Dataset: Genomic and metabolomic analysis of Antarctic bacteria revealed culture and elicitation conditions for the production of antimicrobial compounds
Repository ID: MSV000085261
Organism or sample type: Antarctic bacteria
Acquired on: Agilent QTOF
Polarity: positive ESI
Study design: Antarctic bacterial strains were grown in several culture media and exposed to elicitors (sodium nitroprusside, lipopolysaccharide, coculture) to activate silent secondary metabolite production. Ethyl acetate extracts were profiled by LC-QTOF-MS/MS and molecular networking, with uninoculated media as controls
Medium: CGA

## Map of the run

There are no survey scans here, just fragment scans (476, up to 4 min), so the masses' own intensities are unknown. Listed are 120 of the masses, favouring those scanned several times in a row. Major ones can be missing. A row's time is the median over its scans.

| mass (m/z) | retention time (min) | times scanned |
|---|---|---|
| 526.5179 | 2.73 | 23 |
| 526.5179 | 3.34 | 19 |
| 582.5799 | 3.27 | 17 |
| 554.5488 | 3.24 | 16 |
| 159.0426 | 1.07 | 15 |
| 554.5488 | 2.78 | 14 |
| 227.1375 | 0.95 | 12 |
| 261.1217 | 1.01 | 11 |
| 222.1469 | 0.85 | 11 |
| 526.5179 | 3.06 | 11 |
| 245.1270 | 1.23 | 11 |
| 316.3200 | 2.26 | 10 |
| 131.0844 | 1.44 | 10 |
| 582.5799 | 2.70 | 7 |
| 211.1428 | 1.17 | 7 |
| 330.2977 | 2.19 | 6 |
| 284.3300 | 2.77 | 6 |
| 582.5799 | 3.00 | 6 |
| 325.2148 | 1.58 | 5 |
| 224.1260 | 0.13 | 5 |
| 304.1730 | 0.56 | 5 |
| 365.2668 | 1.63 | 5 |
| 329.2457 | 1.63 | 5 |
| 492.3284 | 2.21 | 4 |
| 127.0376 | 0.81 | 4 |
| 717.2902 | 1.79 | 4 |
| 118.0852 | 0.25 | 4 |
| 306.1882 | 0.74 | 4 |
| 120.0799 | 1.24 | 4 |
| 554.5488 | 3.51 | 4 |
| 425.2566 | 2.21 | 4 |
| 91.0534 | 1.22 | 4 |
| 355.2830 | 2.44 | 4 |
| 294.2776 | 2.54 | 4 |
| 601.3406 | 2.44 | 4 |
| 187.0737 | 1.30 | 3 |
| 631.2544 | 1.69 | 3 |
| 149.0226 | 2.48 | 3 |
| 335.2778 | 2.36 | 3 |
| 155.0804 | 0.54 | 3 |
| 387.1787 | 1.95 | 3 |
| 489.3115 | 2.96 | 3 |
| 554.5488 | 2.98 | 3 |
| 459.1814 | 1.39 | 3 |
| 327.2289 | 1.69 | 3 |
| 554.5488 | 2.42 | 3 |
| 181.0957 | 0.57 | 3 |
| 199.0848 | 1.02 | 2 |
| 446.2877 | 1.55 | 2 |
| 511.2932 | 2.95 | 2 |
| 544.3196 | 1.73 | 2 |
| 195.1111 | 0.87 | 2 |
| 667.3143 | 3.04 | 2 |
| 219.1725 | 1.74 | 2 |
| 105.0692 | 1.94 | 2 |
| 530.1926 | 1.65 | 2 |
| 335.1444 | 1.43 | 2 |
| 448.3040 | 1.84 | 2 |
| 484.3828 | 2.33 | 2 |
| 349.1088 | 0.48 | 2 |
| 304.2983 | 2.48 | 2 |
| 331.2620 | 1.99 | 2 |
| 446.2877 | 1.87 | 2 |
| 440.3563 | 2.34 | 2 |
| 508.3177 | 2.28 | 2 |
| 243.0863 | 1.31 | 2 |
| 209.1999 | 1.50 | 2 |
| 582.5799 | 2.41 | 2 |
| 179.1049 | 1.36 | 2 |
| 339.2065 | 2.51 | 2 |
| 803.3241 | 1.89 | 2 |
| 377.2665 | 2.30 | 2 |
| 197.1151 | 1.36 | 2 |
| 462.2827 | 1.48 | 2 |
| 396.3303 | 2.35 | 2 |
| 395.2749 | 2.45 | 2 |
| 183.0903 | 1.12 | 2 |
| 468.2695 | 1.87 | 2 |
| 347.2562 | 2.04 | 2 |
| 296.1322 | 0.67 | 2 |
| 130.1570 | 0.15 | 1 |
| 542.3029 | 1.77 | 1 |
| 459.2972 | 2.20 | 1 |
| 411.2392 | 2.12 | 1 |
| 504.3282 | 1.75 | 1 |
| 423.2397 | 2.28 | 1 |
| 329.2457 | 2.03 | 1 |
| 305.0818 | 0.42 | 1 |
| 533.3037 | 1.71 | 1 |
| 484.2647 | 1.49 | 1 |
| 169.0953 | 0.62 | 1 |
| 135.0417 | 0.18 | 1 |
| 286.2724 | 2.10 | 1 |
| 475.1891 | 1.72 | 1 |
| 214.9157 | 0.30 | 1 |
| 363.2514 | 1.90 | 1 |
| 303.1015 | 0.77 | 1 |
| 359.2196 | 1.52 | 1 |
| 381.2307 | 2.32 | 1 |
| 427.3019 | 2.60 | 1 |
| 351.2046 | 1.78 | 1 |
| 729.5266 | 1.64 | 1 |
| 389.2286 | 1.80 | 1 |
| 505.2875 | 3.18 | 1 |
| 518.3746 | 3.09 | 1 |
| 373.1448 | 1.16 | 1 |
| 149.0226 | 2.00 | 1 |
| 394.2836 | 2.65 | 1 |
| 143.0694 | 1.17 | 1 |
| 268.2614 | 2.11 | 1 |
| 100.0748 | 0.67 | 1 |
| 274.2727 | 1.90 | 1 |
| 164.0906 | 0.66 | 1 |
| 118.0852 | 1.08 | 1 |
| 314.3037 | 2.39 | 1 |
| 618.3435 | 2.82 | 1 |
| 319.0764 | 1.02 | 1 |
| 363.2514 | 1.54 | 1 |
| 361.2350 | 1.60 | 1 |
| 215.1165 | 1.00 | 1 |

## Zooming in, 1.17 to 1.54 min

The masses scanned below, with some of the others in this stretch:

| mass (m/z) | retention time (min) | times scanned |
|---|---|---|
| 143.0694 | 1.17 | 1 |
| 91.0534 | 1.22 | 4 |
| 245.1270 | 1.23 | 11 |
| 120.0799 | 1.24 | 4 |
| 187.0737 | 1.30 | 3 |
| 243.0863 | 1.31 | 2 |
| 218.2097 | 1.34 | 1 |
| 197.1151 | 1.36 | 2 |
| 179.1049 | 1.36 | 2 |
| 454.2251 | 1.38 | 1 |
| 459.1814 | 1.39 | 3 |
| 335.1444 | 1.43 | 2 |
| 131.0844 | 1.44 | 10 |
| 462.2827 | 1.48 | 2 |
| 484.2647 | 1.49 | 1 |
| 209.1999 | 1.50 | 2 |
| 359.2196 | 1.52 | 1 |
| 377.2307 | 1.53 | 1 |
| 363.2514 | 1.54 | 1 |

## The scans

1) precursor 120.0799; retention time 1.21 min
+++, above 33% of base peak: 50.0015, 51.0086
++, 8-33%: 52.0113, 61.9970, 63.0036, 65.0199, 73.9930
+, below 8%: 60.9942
Composition C8H10N+; not identified further.
Fragment ions:
m/z 50.0015 C3N+ (C5H10 lost)

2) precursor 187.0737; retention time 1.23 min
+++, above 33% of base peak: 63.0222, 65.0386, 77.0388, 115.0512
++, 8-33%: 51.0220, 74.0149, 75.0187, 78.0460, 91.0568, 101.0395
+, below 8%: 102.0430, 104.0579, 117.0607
Tentative composition C12H11O2+.
Fragment ions:
m/z 51.0220 C4H3+
m/z 63.0222 C5H3+
m/z 65.0386 C5H5+
m/z 77.0388 C6H5+
m/z 101.0395 C8H5+ (C4H6O2 lost)

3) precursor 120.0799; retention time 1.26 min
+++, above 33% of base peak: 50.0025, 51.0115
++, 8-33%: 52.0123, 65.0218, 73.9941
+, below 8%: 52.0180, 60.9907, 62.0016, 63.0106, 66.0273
Composition C8H10N+; not identified further.
Fragment ions:
m/z 50.0025 C3N+ (C5H10 lost)
m/z 52.0180 C3H2N+ (C5H8 lost)
m/z 62.0016 C4N+ (C4H10 lost)

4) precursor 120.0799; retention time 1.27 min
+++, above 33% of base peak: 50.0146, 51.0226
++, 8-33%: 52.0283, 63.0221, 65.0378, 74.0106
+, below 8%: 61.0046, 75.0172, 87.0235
Composition C8H10N+; not identified further.
Fragment ions:
m/z 51.0226 C4H3+ (C4H7N lost)
m/z 63.0221 C5H3+ (C3H7N lost)
m/z 65.0378 C5H5+ (C3H5N lost)

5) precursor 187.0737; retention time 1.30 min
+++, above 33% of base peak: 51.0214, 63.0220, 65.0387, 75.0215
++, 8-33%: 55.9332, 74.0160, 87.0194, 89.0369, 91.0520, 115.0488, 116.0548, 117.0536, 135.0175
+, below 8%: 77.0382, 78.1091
Formula candidates: C12H11O2+, score 0.87. Under C12H11O2+: assigned ions: 89.0369 C7H5+, 77.0382 C6H5+, 65.0387 C5H5+, 63.0220 C5H3+, 51.0214 C4H3+. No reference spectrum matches.

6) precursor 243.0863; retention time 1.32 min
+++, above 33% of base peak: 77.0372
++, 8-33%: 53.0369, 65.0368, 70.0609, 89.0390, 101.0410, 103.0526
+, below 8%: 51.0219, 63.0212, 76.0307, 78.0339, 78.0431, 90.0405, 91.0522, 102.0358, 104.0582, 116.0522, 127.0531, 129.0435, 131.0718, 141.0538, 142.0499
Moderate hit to lumichrome, Cc1cc2nc3[nH]c(=O)[nH]c(=O)c3nc2cc1C; C12H10N4O2 as [M+H]+. The formula is firmer than the structure.
Fragment ions:
m/z 51.0219 C4H3+
m/z 63.0212 C5H3+
m/z 65.0368 C5H5+
m/z 77.0372 C6H5+
m/z 89.0390 C7H5+
m/z 103.0526 C8H7+
m/z 129.0435 C8H5N2+

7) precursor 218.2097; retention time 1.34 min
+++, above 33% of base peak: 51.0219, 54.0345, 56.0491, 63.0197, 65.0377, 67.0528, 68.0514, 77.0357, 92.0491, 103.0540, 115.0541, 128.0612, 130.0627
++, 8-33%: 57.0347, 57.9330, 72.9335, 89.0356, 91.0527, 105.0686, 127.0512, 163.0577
Tentative composition C12H28NO2+. A better scan would help confirm this.

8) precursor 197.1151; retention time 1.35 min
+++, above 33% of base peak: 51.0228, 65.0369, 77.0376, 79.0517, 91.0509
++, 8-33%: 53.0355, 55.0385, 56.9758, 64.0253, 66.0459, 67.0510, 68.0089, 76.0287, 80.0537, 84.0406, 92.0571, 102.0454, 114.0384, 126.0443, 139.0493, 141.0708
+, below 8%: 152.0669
Composition C11H17O3+; not identified further. A better scan would help confirm this.

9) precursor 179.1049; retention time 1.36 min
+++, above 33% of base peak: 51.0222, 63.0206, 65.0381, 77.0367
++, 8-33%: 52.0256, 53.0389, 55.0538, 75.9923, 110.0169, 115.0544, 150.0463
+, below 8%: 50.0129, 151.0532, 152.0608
C11H15O2+; most likely C11H14O2 as [M+H]+. No structure assigned. A better scan would help confirm this.
Fragment ions:
m/z 51.0222 C4H3+
m/z 53.0389 C4H5+
m/z 55.0538 C4H7+
m/z 65.0381 C5H5+
m/z 115.0544 C9H7+

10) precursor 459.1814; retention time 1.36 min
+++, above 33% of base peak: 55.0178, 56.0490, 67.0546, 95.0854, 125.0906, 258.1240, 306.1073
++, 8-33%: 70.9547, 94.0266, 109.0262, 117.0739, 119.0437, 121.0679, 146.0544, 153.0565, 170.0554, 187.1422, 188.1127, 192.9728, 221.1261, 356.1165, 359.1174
Small ions: 95.0854 C7H11+, 67.0546 C5H7+, 56.0490 C3H6N+, 55.0178 C3H3O+. Formula: undetermined. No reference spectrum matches.

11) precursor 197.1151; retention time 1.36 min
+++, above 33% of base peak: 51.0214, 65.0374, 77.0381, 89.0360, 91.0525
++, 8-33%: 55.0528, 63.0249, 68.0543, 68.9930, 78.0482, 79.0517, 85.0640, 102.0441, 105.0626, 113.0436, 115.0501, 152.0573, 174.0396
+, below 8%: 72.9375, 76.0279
Tentative composition C11H17O3+. A better scan would help confirm this.
Fragment ions:
m/z 51.0214 C4H3+
m/z 55.0528 C4H7+
m/z 65.0374 C5H5+
m/z 77.0381 C6H5+
m/z 85.0640 C5H9O+
m/z 91.0525 C7H7+

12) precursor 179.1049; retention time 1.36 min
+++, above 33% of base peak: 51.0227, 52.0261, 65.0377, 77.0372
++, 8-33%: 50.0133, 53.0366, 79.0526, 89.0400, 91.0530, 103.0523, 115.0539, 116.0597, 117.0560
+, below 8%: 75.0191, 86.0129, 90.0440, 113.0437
Composition C11H15O2+; not identified further.
Fragment ions:
m/z 51.0227 C4H3+
m/z 65.0377 C5H5+
m/z 77.0372 C6H5+
m/z 79.0526 C6H7+
m/z 91.0530 C7H7+ (C4H8O2 lost)
m/z 103.0523 C8H7+ (C3H8O2 lost)
m/z 115.0539 C9H7+

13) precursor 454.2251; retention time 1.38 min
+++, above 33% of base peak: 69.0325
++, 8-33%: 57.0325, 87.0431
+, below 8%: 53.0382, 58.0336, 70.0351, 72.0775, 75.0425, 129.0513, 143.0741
Small ions: 87.0431 C4H7O2+, 57.0325 C3H5O+. Formula: undetermined. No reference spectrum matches.

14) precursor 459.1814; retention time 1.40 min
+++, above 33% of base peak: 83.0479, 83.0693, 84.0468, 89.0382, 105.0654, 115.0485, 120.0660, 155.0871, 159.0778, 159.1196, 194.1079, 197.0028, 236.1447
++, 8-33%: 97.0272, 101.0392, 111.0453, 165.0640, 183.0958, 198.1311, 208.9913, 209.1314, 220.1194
Small ions: 115.0485 C4H7N2O2+, 111.0453 C6H7O2+. Formula: undetermined. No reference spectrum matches.

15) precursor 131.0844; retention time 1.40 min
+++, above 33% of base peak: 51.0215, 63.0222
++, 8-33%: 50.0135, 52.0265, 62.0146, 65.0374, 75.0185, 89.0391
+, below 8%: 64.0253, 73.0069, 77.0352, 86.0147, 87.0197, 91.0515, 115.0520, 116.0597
Tentative composition C10H11+.
Fragment ions:
m/z 51.0215 C4H3+ (C6H8 lost)
m/z 63.0222 C5H3+ (C5H8 lost)
m/z 65.0374 C5H5+ (C5H6 lost)
m/z 89.0391 C7H5+ (C3H6 lost)

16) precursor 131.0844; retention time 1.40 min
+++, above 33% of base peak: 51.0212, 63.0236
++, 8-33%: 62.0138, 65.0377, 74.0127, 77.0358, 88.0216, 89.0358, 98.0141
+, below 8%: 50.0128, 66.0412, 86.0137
Tentative composition C10H11+.
Fragment ions:
m/z 51.0212 C4H3+ (C6H8 lost)
m/z 63.0236 C5H3+ (C5H8 lost)
m/z 65.0377 C5H5+ (C5H6 lost)

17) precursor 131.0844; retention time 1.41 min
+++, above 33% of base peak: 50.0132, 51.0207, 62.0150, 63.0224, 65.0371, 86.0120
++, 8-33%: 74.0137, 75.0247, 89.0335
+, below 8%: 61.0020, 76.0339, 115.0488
Losses from the precursor: C5H8 to 63.0224. Formula: undetermined. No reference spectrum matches.

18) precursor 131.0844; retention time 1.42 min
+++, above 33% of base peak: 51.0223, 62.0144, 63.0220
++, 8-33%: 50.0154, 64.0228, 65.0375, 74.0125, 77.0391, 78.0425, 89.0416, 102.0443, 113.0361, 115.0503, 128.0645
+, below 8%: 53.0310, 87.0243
Tentative composition C10H11+.
Fragment ions:
m/z 51.0223 C4H3+ (C6H8 lost)
m/z 63.0220 C5H3+ (C5H8 lost)
m/z 65.0375 C5H5+ (C5H6 lost)
m/z 77.0391 C6H5+ (C4H6 lost)

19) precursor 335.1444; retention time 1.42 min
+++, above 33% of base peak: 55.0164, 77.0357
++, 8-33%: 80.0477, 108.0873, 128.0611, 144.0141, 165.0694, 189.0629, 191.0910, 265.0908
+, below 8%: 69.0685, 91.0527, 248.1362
Small ions: 69.0685 C5H9+, 55.0164 C3H3O+. Formula candidates: C13H23N2O8+, score 0.18. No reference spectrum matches.

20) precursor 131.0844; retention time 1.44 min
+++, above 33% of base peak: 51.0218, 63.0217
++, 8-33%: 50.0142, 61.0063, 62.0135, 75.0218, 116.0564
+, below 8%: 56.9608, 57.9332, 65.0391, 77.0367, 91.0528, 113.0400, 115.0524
Tentative composition C10H11+.
Fragment ions:
m/z 51.0218 C4H3+ (C6H8 lost)
m/z 63.0217 C5H3+ (C5H8 lost)
m/z 65.0391 C5H5+ (C5H6 lost)
m/z 77.0367 C6H5+ (C4H6 lost)
m/z 91.0528 C7H7+ (C3H4 lost)

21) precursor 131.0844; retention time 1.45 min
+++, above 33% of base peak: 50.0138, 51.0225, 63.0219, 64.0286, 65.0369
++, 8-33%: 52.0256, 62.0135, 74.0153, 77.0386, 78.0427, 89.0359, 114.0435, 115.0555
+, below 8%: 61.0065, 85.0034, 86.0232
Tentative composition C10H11+.
Fragment ions:
m/z 51.0225 C4H3+ (C6H8 lost)
m/z 63.0219 C5H3+ (C5H8 lost)
m/z 65.0369 C5H5+ (C5H6 lost)
m/z 77.0386 C6H5+ (C4H6 lost)

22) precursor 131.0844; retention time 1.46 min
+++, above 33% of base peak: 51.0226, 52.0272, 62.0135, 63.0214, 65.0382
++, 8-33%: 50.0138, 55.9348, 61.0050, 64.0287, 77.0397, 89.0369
Tentative composition C10H11+.
Fragment ions:
m/z 51.0226 C4H3+ (C6H8 lost)
m/z 63.0214 C5H3+ (C5H8 lost)
m/z 65.0382 C5H5+ (C5H6 lost)
m/z 77.0397 C6H5+ (C4H6 lost)
m/z 89.0369 C7H5+ (C3H6 lost)

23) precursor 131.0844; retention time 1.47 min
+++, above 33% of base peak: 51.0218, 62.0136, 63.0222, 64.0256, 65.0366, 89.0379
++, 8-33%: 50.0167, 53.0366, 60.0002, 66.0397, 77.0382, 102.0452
Tentative composition C10H11+.
Fragment ions:
m/z 51.0218 C4H3+ (C6H8 lost)
m/z 63.0222 C5H3+ (C5H8 lost)
m/z 77.0382 C6H5+ (C4H6 lost)
m/z 89.0379 C7H5+ (C3H6 lost)

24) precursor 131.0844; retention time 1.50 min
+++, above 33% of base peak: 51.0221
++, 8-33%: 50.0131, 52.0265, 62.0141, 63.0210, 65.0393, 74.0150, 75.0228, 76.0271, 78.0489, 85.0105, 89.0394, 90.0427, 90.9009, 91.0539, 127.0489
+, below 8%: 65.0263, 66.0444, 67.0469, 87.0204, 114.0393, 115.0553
Tentative composition C10H11+. This spectrum alone may not be enough to confirm it.
Fragment ions:
m/z 51.0221 C4H3+ (C6H8 lost)
m/z 65.0393 C5H5+ (C5H6 lost)
m/z 89.0394 C7H5+ (C3H6 lost)
m/z 91.0539 C7H7+ (C3H4 lost)
m/z 115.0553 C9H7+ (CH4 lost)

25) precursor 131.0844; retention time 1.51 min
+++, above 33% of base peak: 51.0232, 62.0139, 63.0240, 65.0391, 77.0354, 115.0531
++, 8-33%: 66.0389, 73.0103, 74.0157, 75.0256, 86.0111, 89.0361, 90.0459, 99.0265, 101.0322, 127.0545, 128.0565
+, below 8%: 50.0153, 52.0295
Tentative composition C10H11+.
Fragment ions:
m/z 51.0232 C4H3+ (C6H8 lost)
m/z 63.0240 C5H3+ (C5H8 lost)
m/z 65.0391 C5H5+ (C5H6 lost)
m/z 115.0531 C9H7+ (CH4 lost)

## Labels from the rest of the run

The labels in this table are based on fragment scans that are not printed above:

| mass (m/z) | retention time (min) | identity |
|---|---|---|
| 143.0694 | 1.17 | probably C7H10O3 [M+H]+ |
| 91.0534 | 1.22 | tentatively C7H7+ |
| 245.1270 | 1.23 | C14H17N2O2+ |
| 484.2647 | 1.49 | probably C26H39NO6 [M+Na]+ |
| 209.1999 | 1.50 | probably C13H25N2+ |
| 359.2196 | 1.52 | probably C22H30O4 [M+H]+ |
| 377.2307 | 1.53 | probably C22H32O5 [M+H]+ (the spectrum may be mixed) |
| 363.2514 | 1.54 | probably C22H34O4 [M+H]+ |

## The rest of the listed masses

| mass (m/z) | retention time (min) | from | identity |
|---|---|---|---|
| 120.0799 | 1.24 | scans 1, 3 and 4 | C8H10N+ |
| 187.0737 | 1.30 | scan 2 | tentatively C12H11O2+ |
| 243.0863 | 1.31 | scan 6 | tentatively lumichrome or an isomer, C12H10N4O2 [M+H]+ |
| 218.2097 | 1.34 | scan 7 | tentatively C12H28NO2+ |
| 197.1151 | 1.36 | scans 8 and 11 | probably C11H17O3+ |
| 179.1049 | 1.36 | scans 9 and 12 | probably C11H14O2 [M+H]+ |
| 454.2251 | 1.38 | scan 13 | no label |
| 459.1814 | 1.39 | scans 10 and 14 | no label |
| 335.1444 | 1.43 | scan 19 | no label |
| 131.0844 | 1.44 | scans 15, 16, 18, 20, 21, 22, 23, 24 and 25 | tentatively C10H11+ |
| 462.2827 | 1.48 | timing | probably [M+H]+ of the molecule that gives 484.2647 (C26H39NO6) |

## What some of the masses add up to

- At 1.49 min, 2 masses probably come from one molecule, C26H39NO6: 484.2647 [M+Na]+ and 462.2827 [M+H]+.